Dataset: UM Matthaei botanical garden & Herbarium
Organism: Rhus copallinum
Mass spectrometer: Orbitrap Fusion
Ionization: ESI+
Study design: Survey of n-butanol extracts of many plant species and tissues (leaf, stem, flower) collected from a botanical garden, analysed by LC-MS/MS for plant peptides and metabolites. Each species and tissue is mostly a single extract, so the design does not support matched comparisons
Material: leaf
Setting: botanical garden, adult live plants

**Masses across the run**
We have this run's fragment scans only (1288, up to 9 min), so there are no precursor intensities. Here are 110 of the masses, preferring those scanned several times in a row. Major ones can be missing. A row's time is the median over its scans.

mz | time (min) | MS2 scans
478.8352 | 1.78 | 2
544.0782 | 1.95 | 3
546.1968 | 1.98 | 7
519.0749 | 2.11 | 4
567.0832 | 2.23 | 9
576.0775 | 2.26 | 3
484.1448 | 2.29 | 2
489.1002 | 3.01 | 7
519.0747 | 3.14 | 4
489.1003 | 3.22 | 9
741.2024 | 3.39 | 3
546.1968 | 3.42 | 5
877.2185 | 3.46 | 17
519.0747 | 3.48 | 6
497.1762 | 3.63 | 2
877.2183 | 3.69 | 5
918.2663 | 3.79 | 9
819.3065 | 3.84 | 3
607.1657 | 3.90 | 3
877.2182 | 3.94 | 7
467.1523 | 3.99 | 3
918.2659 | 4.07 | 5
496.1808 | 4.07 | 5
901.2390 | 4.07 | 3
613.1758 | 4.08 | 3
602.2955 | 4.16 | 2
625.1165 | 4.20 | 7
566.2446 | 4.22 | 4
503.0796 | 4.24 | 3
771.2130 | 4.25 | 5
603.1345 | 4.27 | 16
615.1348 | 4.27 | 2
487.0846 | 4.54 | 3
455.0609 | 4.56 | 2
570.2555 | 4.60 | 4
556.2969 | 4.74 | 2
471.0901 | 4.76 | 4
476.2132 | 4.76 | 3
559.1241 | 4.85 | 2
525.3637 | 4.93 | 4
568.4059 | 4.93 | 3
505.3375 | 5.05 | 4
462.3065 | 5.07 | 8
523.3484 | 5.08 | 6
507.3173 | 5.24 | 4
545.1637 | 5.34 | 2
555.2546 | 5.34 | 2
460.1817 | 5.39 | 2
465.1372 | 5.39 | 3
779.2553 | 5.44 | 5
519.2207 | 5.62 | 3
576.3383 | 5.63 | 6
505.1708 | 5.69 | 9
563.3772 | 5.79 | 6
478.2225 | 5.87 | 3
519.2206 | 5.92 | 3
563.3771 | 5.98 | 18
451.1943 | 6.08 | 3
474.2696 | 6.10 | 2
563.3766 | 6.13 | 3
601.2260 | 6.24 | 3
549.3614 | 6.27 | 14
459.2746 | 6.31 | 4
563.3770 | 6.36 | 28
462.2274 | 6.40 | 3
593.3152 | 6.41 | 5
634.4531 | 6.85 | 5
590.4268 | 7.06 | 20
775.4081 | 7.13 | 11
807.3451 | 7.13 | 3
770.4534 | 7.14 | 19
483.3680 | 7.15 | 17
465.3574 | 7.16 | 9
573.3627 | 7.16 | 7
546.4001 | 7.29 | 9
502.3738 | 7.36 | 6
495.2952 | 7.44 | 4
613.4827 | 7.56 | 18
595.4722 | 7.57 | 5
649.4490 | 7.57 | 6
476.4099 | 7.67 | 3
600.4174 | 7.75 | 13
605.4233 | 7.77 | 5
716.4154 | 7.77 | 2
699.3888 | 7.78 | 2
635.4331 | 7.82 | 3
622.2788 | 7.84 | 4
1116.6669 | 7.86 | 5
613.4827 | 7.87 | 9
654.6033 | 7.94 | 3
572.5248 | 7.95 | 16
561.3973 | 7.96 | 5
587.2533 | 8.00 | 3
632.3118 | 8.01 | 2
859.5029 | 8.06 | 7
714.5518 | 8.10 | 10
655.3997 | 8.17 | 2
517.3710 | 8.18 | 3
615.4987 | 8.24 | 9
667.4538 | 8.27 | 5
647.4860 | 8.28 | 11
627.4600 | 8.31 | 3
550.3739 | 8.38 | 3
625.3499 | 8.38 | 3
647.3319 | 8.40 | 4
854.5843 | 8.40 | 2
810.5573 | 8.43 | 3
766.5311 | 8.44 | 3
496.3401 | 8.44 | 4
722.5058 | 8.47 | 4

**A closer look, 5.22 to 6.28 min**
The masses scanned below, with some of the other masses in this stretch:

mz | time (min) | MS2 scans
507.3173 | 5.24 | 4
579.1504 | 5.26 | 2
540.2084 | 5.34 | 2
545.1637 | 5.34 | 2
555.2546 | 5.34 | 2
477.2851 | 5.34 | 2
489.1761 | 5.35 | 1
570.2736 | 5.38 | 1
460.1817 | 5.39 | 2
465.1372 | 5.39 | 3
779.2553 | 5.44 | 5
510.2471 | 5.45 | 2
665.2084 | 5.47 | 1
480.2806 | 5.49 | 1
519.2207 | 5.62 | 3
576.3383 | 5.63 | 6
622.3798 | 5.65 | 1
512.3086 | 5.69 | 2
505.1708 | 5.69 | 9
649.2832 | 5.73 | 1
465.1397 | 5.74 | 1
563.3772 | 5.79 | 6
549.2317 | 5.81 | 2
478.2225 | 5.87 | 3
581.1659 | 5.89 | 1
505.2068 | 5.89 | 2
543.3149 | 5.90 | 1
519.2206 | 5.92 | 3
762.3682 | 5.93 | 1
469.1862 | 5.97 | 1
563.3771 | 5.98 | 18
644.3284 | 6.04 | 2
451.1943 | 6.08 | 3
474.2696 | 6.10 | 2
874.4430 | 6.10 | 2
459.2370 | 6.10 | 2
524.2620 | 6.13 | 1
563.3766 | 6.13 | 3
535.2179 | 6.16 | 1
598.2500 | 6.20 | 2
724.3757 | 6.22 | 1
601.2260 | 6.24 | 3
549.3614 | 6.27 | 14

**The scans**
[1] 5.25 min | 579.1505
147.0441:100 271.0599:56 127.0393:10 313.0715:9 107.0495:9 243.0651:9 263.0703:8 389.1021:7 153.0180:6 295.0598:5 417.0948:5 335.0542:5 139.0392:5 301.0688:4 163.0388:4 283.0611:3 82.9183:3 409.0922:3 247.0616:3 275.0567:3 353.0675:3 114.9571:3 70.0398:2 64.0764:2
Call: The ion is C30H27O12+. Estimated probability 1.00.
Fragment ions: 107.0495 C7H7O+ | 127.0393 C6H7O3+ | 139.0392 C7H7O3+ | 147.0441 C9H7O2+ | 153.0180 C7H5O4+ | 243.0651 C14H11O4+ | 263.0703 C17H11O3+ | 271.0599 C15H11O5+ | 295.0598 C17H11O5+ | 313.0715 C17H13O6+ | 335.0542 C19H11O6+ | 389.1021 C23H17O6+

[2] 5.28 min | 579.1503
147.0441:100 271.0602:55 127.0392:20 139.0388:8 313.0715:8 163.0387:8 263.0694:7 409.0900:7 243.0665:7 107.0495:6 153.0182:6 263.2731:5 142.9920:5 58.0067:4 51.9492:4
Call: The ion is C30H27O12+. Estimated probability 1.00.
Fragment ions: 107.0495 C7H7O+ | 127.0392 C6H7O3+ | 139.0388 C7H7O3+ | 147.0441 C9H7O2+ | 153.0182 C7H5O4+ | 163.0387 C9H7O3+ | 243.0665 C14H11O4+ | 263.0694 C17H11O3+ | 271.0602 C15H11O5+ | 313.0715 C17H13O6+

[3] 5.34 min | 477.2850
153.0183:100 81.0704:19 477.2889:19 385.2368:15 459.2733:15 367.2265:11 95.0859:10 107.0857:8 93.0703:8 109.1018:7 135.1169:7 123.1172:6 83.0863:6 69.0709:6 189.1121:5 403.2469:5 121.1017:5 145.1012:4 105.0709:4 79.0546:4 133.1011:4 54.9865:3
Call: The ion is C27H41O7+. Estimated probability 0.94.
Fragment ions: 69.0709 C5H9+ | 81.0704 C6H9+ | 83.0863 C6H11+ | 93.0703 C7H9+ | 95.0859 C7H11+ | 107.0857 C8H11+ | 109.1018 C8H13+ | 121.1017 C9H13+ | 123.1172 C9H15+ | 135.1169 C10H15+ | 153.0183 C7H5O4+ | 189.1121 C9H17O4+ | 367.2265 C24H31O3+ | 385.2368 C24H33O4+ | 403.2469 C24H35O5+ | 459.2733 C27H39O6+ | 477.2889 C27H41O7+ (precursor)

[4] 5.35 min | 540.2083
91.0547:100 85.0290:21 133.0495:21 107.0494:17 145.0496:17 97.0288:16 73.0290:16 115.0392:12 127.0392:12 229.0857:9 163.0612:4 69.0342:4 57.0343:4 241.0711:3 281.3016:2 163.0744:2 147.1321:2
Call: Likely formula C25H30O12 ([M+NH4]+, ion C25H34NO12+). Estimated probability 1.00.
Fragment ions: 69.0342 C4H5O+ | 73.0290 C3H5O2+ | 85.0290 C4H5O2+ | 91.0547 C7H7+ | 97.0288 C5H5O2+ | 107.0494 C7H7O+ | 115.0392 C5H7O3+ | 127.0392 C6H7O3+ | 133.0495 C5H9O4+ | 145.0496 C6H9O4+ | 163.0612 C6H11O5+ | 229.0857 C14H13O3+

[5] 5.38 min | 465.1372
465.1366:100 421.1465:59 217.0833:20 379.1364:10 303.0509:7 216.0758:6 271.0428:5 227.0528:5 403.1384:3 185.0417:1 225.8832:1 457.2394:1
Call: Likely formula C20H26O11 ([M+Na]+, ion C20H26NaO11+). Estimated probability 0.96.
Fragment ions: 216.0758 C11H13NaO3+• | 217.0833 C11H14NaO3+ | 227.0528 C8H12NaO6+ | 271.0428 C9H12NaO8+ | 379.1364 C17H24NaO8+ | 403.1384 C19H24NaO8+ | 421.1465 C19H26NaO9+ | 465.1366 C20H26NaO11+ (precursor)
Ranked candidates for C20H26O11 [M+Na]+: CC=Cc1cc(OC)c(OC2OC(COC(=O)CC(=O)O)C(O)C(O)C2O)c(OC)c1 (in silico), p=18% | other, p=82%

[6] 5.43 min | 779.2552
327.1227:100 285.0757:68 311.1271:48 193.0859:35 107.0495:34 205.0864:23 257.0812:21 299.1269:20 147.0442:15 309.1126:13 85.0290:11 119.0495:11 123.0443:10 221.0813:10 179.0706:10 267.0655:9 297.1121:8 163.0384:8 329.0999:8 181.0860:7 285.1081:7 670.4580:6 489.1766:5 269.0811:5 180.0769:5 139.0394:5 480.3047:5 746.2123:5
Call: By mass alone: 123.0443 C7H7O2+, 107.0495 C7H7O+, 85.0290 C4H5O2+.

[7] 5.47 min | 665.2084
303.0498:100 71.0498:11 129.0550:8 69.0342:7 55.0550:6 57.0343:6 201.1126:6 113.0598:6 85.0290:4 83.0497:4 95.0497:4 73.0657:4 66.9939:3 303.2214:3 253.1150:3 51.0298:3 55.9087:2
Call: The ion is C31H37O16+. Estimated probability 1.00. Class: Flavonoids.
Fragment ions: 55.0550 C4H7+ | 57.0343 C3H5O+ | 69.0342 C4H5O+ | 71.0498 C4H7O+ | 83.0497 C5H7O+ | 85.0290 C4H5O2+ | 113.0598 C6H9O2+ | 129.0550 C6H9O3+ | 201.1126 C10H17O4+ | 303.0498 C15H11O7+

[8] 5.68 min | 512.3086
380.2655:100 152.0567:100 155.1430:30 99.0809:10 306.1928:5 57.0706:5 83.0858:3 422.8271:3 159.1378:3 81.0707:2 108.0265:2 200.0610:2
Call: Best ion formula, uncertain: C23H46NO11+. This scan alone may not settle the call. Estimated probability 0.57.
Fragment ions: 57.0706 C4H9+ | 99.0809 C6H11O+ | 155.1430 C10H19O+ | 306.1928 C14H28NO6+ | 380.2655 C18H38NO7+

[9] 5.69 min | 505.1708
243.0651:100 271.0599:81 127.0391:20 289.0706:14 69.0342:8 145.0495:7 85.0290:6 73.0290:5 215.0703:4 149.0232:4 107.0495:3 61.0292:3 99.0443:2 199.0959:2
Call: Likely formula C25H28O11 ([M+H]+, ion C25H29O11+). Estimated probability 0.77. Class: Flavonoids.
Fragment ions: 69.0342 C4H5O+ | 73.0290 C3H5O2+ | 85.0290 C4H5O2+ | 127.0391 C6H7O3+ | 145.0495 C6H9O4+ | 215.0703 C13H11O3+ | 243.0651 C14H11O4+ | 271.0599 C15H11O5+ | 289.0706 C15H13O6+

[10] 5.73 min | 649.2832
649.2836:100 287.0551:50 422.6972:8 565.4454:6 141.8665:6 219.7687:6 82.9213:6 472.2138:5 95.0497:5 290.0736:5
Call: Likely formula C31H46O13 ([M+Na]+, ion C31H46NaO13+). This scan alone may not settle the call. Estimated probability 0.78.
Fragment ions: 95.0497 C6H7O+ | 287.0551 C15H11O6+ | 649.2836 C31H46NaO13+ (precursor)

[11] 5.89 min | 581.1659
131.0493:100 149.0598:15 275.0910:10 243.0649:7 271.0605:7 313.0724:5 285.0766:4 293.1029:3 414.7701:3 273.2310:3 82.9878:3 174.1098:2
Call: Best ion formula, uncertain: C30H29O12+. Estimated probability 0.81.
Fragment ions: 131.0493 C9H7O+ | 149.0598 C9H9O2+ | 243.0649 C14H11O4+ | 271.0605 C15H11O5+ | 275.0910 C15H15O5+ | 285.0766 C16H13O5+ | 313.0724 C17H13O6+

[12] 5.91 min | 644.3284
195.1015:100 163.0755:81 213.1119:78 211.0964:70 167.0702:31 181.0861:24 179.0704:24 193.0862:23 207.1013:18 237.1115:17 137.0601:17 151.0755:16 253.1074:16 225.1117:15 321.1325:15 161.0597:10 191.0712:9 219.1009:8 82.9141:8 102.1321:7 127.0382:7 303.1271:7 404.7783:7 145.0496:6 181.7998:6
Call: Likely formula C31H46O13 ([M+NH4]+, ion C31H50NO13+). Estimated probability 0.96.
Fragment ions: 127.0382 C6H7O3+ | 137.0601 C8H9O2+ | 145.0496 C6H9O4+ | 151.0755 C9H11O2+ | 161.0597 C10H9O2+ | 163.0755 C10H11O2+ | 167.0702 C9H11O3+ | 179.0704 C10H11O3+ | 181.0861 C10H13O3+ | 191.0712 C11H11O3+ | 193.0862 C11H13O3+ | 195.1015 C11H15O3+ | 207.1013 C12H15O3+ | 211.0964 C11H15O4+ | 213.1119 C11H17O4+ | 219.1009 C13H15O3+ | 225.1117 C12H17O4+ | 237.1115 C13H17O4+ | 253.1074 C13H17O5+ | 321.1325 C17H21O6+

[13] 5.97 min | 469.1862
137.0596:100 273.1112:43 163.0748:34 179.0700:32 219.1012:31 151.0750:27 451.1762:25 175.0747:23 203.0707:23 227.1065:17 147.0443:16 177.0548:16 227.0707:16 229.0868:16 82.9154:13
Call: Best ion formula, uncertain: C26H29O8+. Estimated probability 0.81.
Fragment ions: 137.0596 C8H9O2+ | 147.0443 C9H7O2+ | 151.0750 C9H11O2+ | 163.0748 C10H11O2+ | 175.0747 C11H11O2+ | 177.0548 C10H9O3+ | 179.0700 C10H11O3+ | 203.0707 C12H11O3+ | 219.1012 C13H15O3+ | 227.0707 C14H11O3+ | 227.1065 C15H15O2+ | 229.0868 C14H13O3+ | 273.1112 C16H17O4+ | 451.1762 C26H27O7+

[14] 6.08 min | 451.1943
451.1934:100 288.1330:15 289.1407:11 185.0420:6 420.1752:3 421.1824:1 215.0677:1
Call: Tentatively CCCCOCC=Cc1cc(OC)c(OC2OC(CO)C(O)C(O)C2O)c(OC)c1 or a related isomer (C21H32O9, [M+Na]+). Estimated probability 0.65. Class: Organooxygen compounds.
Fragment ions: 185.0420 C6H10NaO5+ | 215.0677 C11H12NaO3+ | 288.1330 C15H21NaO4+• | 289.1407 C15H22NaO4+ | 420.1752 C20H29NaO8+• | 421.1824 C20H30NaO8+ | 451.1934 C21H32NaO9+ (precursor)

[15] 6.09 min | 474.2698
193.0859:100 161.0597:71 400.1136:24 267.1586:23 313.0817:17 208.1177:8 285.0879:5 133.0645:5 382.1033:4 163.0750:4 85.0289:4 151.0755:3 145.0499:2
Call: Best ion formula, uncertain: C23H40NO9+. This ion alone may not settle the call. Estimated probability 0.82.
Fragment ions: 85.0289 C4H5O2+ | 133.0645 C9H9O+ | 161.0597 C10H9O2+ | 163.0750 C10H11O2+ | 193.0859 C11H13O3+ | 208.1177 C8H18NO5+ | 267.1586 C15H23O4+

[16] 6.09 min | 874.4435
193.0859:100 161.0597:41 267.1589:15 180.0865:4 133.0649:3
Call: Tentatively CCCCOCC=Cc1cc(OC)c(OC2OC(CO)C(O)C(O)C2O)c(OC)c1 or a related isomer (C21H32O9, [2M+NH4]+). Estimated probability 0.57. Class: Organooxygen compounds. This ion alone may not settle the call.
Fragment ions: 161.0597 C10H9O2+ | 193.0859 C11H13O3+ | 267.1589 C15H23O4+

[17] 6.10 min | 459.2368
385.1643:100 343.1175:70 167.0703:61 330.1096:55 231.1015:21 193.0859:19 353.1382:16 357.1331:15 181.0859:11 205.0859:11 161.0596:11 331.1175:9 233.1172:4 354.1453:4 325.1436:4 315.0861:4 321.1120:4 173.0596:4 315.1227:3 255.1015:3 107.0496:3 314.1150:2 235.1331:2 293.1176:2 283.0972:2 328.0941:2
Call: Best ion formula, uncertain: C26H35O7+. Estimated probability 0.65.
Fragment ions: 161.0596 C10H9O2+ | 167.0703 C9H11O3+ | 181.0859 C10H13O3+ | 193.0859 C11H13O3+ | 205.0859 C12H13O3+ | 231.1015 C14H15O3+ | 233.1172 C14H17O3+ | 325.1436 C20H21O4+ | 330.1096 C18H18O6+• | 331.1175 C18H19O6+ | 343.1175 C19H19O6+ | 357.1331 C20H21O6+ | 385.1643 C22H25O6+

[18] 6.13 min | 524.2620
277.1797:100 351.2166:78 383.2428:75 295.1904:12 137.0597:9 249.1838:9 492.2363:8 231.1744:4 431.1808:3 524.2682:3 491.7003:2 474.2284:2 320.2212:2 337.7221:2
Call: Best ion formula, uncertain: C23H43NO10P+. This ion alone may not settle the call. Estimated probability 0.72.
Fragment ions: 137.0597 C8H9O2+ | 231.1744 C16H23O+ | 277.1797 C17H25O3+ | 295.1904 C17H27O4+ | 351.2166 C20H31O5+ | 383.2428 C21H35O6+ | 492.2363 C22H39NO9P+ | 524.2682 C23H43NO10P+ (precursor)

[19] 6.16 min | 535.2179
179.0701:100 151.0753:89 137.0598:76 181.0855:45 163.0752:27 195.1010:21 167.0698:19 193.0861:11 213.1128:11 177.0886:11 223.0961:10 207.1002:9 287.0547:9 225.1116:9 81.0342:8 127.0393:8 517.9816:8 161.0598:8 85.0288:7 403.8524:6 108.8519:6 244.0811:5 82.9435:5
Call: The ion is C27H35O11+. Estimated probability 0.99.
Fragment ions: 81.0342 C5H5O+ | 85.0288 C4H5O2+ | 127.0393 C6H7O3+ | 137.0598 C8H9O2+ | 151.0753 C9H11O2+ | 161.0598 C10H9O2+ | 163.0752 C10H11O2+ | 167.0698 C9H11O3+ | 179.0701 C10H11O3+ | 181.0855 C10H13O3+ | 193.0861 C11H13O3+ | 195.1010 C11H15O3+ | 213.1128 C11H17O4+ | 223.0961 C12H15O4+ | 225.1116 C12H17O4+ | 287.0547 C15H11O6+

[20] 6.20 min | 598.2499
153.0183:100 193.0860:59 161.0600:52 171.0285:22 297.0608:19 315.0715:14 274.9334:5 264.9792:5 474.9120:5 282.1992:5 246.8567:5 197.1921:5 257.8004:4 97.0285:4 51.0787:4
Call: Likely formula C28H36O13 ([M+NH4]+, ion C28H40NO13+). Estimated probability 0.98.
Fragment ions: 97.0285 C5H5O2+ | 153.0183 C7H5O4+ | 161.0600 C10H9O2+ | 171.0285 C7H7O5+ | 193.0860 C11H13O3+ | 297.0608 C13H13O8+ | 315.0715 C13H15O9+
Ranked candidates for C28H36O13 [M+NH4]+: CCCCOCC=Cc1cc(OC)c(OC2OC(COC(=O)c3cc(O)c(O)c(O)c3)C(O)C(O)C2O)c(OC)c1 (in silico), p=10% | other, p=90%

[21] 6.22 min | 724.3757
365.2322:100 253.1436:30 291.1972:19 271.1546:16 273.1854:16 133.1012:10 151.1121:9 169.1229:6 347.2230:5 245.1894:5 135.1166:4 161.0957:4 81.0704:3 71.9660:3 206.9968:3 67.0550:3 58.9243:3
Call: Best ion formula, uncertain: C33H58NO16+. Estimated probability 0.51.
Fragment ions: 133.1012 C10H13+ | 135.1166 C10H15+ | 151.1121 C10H15O+ | 169.1229 C10H17O2+ | 245.1894 C17H25O+ | 253.1436 C14H21O4+ | 271.1546 C14H23O5+ | 273.1854 C18H25O2+ | 291.1972 C18H27O3+ | 347.2230 C21H31O4+ | 365.2322 C21H33O5+

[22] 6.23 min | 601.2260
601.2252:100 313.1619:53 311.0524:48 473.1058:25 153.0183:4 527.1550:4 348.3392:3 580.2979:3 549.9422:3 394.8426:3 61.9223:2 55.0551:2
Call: Likely formula C29H38O12 ([M+Na]+, ion C29H38NaO12+). Estimated probability 0.79.
Fragment ions: 55.0551 C4H7+ | 153.0183 C7H5O4+ | 311.0524 C15H12NaO6+ | 313.1619 C14H26NaO6+ | 473.1058 C21H22NaO11+ | 527.1550 C25H28NaO11+ | 601.2252 C29H38NaO12+ (precursor)

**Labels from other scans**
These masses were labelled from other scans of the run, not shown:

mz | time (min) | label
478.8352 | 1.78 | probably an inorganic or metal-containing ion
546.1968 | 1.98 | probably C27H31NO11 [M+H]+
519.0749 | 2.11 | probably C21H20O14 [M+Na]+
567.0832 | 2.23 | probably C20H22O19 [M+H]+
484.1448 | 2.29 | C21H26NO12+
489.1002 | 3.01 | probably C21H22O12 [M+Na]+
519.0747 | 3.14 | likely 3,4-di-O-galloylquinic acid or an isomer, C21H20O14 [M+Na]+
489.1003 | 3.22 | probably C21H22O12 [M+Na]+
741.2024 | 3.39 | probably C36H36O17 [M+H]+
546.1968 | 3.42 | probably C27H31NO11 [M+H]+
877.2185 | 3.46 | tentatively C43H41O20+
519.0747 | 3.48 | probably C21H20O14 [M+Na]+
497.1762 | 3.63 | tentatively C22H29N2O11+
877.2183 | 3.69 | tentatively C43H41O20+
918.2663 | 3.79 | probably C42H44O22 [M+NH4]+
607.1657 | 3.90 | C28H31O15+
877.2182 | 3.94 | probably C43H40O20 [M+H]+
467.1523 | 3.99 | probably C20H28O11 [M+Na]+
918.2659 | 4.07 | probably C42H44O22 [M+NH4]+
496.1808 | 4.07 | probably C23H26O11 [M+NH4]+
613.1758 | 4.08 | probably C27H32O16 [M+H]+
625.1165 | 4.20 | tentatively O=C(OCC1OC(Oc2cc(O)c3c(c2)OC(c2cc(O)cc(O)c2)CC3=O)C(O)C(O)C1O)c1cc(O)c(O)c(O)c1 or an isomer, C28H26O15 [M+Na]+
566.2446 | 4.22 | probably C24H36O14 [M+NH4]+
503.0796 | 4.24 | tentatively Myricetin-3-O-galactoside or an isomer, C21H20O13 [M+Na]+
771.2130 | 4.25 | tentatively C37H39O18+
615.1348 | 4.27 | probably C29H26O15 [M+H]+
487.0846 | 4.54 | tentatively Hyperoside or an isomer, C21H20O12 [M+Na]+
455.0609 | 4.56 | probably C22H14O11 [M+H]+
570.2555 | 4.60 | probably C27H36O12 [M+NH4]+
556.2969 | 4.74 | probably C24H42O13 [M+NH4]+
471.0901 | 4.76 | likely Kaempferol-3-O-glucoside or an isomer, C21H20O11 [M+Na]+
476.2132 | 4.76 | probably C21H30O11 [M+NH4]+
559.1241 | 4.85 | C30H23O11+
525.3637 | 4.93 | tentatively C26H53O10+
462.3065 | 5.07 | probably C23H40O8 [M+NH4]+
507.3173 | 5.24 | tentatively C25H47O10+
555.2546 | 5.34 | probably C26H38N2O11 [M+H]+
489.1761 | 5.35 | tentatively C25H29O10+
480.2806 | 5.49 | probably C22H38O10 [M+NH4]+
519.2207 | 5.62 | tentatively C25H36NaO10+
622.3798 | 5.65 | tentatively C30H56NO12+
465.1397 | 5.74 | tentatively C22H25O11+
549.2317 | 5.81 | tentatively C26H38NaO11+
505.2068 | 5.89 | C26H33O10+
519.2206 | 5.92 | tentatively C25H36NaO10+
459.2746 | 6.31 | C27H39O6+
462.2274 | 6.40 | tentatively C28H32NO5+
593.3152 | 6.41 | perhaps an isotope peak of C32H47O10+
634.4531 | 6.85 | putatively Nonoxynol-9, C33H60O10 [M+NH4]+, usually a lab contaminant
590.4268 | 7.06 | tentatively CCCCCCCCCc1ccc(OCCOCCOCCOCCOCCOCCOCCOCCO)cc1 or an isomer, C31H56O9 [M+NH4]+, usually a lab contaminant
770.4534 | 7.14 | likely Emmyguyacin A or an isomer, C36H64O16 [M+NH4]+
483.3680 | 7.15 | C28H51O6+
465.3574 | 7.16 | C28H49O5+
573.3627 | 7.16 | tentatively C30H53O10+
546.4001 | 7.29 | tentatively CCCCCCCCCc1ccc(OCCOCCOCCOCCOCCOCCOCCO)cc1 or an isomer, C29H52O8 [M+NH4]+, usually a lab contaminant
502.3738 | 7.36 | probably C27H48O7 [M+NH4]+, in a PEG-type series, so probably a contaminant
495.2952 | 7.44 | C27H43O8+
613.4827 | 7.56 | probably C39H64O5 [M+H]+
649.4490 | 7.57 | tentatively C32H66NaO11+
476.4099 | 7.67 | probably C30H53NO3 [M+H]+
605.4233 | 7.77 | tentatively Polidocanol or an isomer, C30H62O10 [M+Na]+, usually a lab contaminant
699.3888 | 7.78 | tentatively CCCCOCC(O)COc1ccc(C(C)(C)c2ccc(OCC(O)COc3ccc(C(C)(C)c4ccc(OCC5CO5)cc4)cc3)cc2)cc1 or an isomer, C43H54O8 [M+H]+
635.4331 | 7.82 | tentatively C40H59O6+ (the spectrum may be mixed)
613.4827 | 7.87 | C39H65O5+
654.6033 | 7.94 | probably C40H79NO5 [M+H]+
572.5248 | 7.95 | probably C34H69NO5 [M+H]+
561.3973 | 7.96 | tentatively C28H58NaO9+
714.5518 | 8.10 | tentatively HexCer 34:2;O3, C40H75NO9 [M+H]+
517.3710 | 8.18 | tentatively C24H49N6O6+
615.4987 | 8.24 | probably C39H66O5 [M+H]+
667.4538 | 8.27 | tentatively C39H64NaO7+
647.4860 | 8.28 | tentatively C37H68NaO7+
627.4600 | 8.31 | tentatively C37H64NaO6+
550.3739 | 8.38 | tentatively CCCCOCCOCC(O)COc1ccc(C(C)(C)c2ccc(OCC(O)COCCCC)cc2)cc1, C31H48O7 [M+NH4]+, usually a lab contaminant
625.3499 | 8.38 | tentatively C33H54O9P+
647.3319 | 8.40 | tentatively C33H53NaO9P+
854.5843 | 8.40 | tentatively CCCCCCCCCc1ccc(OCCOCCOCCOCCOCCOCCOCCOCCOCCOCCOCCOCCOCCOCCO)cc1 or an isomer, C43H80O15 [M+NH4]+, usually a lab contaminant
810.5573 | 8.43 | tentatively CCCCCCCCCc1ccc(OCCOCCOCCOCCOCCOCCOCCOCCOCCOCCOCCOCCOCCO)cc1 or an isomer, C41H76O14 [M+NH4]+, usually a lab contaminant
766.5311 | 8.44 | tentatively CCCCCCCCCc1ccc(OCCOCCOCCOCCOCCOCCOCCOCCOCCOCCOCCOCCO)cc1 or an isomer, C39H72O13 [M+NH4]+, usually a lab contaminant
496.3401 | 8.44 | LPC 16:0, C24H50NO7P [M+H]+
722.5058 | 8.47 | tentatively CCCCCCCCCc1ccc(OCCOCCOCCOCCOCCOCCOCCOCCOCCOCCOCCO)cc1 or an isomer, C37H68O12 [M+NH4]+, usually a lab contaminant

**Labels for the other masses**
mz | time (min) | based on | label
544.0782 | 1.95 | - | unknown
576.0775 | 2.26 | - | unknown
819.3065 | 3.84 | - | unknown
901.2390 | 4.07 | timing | probably [M+H]+ of the molecule that gives 918.2659 (C42H44O22)
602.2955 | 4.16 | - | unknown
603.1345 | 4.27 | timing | probably [M+H]+ of the molecule that gives 625.1165 (C28H26O15)
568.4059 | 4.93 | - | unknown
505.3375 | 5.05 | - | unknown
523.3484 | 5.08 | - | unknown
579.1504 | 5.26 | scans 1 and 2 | C30H27O12+
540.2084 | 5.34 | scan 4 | probably C25H30O12 [M+NH4]+
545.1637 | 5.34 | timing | probably [M+Na]+ of the molecule that gives 540.2084 (C25H30O12)
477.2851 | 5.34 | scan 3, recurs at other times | C27H41O7+ (perhaps background, or a peak's tail)
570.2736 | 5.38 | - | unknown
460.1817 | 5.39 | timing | probably [M+NH4]+ of the molecule that gives 465.1372 (C20H26O11)
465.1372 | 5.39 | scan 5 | probably C20H26O11 [M+Na]+
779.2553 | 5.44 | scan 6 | unknown
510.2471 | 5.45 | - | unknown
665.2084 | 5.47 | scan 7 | C31H37O16+
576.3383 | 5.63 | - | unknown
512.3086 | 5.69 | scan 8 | tentatively C23H46NO11+
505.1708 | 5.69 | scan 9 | probably C25H28O11 [M+H]+
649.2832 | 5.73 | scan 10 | probably C31H46O13 [M+Na]+
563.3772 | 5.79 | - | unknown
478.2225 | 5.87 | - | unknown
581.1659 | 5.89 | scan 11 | tentatively C30H29O12+
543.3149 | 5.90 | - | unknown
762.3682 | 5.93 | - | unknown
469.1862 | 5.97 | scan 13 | tentatively C26H29O8+
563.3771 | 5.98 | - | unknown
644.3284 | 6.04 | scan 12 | probably C31H46O13 [M+NH4]+
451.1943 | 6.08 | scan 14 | tentatively CCCCOCC=Cc1cc(OC)c(OC2OC(CO)C(O)C(O)C2O)c(OC)c1 or an isomer, C21H32O9 [M+Na]+
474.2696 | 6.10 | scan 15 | tentatively C23H40NO9+
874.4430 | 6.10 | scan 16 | tentatively CCCCOCC=Cc1cc(OC)c(OC2OC(CO)C(O)C(O)C2O)c(OC)c1 or an isomer, C21H32O9 [2M+NH4]+
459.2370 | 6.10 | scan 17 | tentatively C26H35O7+
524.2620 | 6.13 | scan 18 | tentatively C23H43NO10P+
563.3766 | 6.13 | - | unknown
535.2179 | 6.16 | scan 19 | C27H35O11+
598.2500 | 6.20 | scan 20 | probably C28H36O13 [M+NH4]+
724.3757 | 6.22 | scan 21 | tentatively C33H58NO16+
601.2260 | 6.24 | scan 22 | probably C29H38O12 [M+Na]+
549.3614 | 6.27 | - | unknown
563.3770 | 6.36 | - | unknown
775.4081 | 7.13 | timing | probably [M+Na]+ of the molecule that gives 770.4534 (likely Emmyguyacin A or an isomer)
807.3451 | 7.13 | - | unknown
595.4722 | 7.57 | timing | probably [M+H-H2O]+ of the molecule that gives 613.4827 (C39H64O5)
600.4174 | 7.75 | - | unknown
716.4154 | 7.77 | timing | probably [M+NH4]+ of the molecule that gives 699.3888 (C43H54O8)
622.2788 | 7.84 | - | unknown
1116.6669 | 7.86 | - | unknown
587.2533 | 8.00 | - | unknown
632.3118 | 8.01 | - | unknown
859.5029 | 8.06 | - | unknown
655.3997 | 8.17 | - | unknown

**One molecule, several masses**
- At 4.07 min, 2 masses probably come from one molecule, C42H44O22: 918.2659 [M+NH4]+ and 901.2390 [M+H]+.
- At 4.20 min, 2 masses probably come from one molecule, tentatively O=C(OCC1OC(Oc2cc(O)c3c(c2)OC(c2cc(O)cc(O)c2)CC3=O)C(O)C(O)C1O)c1cc(O)c(O)c(O)c1 or an isomer (C28H26O15): 625.1165 [M+Na]+ and 603.1345 [M+H]+.
- At 5.34 min, 2 masses probably come from one molecule, C25H30O12: 540.2084 [M+NH4]+ and 545.1637 [M+Na]+.
- At 5.39 min, 2 masses probably come from one molecule, C20H26O11: 465.1372 [M+Na]+ and 460.1817 [M+NH4]+.
- At 7.14 min, 2 masses probably come from one molecule, likely Emmyguyacin A or an isomer (C36H64O16): 770.4534 [M+NH4]+ and 775.4081 [M+Na]+.
- At 7.56 min, 2 masses probably come from one molecule, C39H64O5: 613.4827 [M+H]+ and 595.4722 [M+H-H2O]+.
- At 7.78 min, 2 masses probably come from one molecule, tentatively CCCCOCC(O)COc1ccc(C(C)(C)c2ccc(OCC(O)COc3ccc(C(C)(C)c4ccc(OCC5CO5)cc4)cc3)cc2)cc1 or an isomer (C43H54O8): 699.3888 [M+H]+ and 716.4154 [M+NH4]+.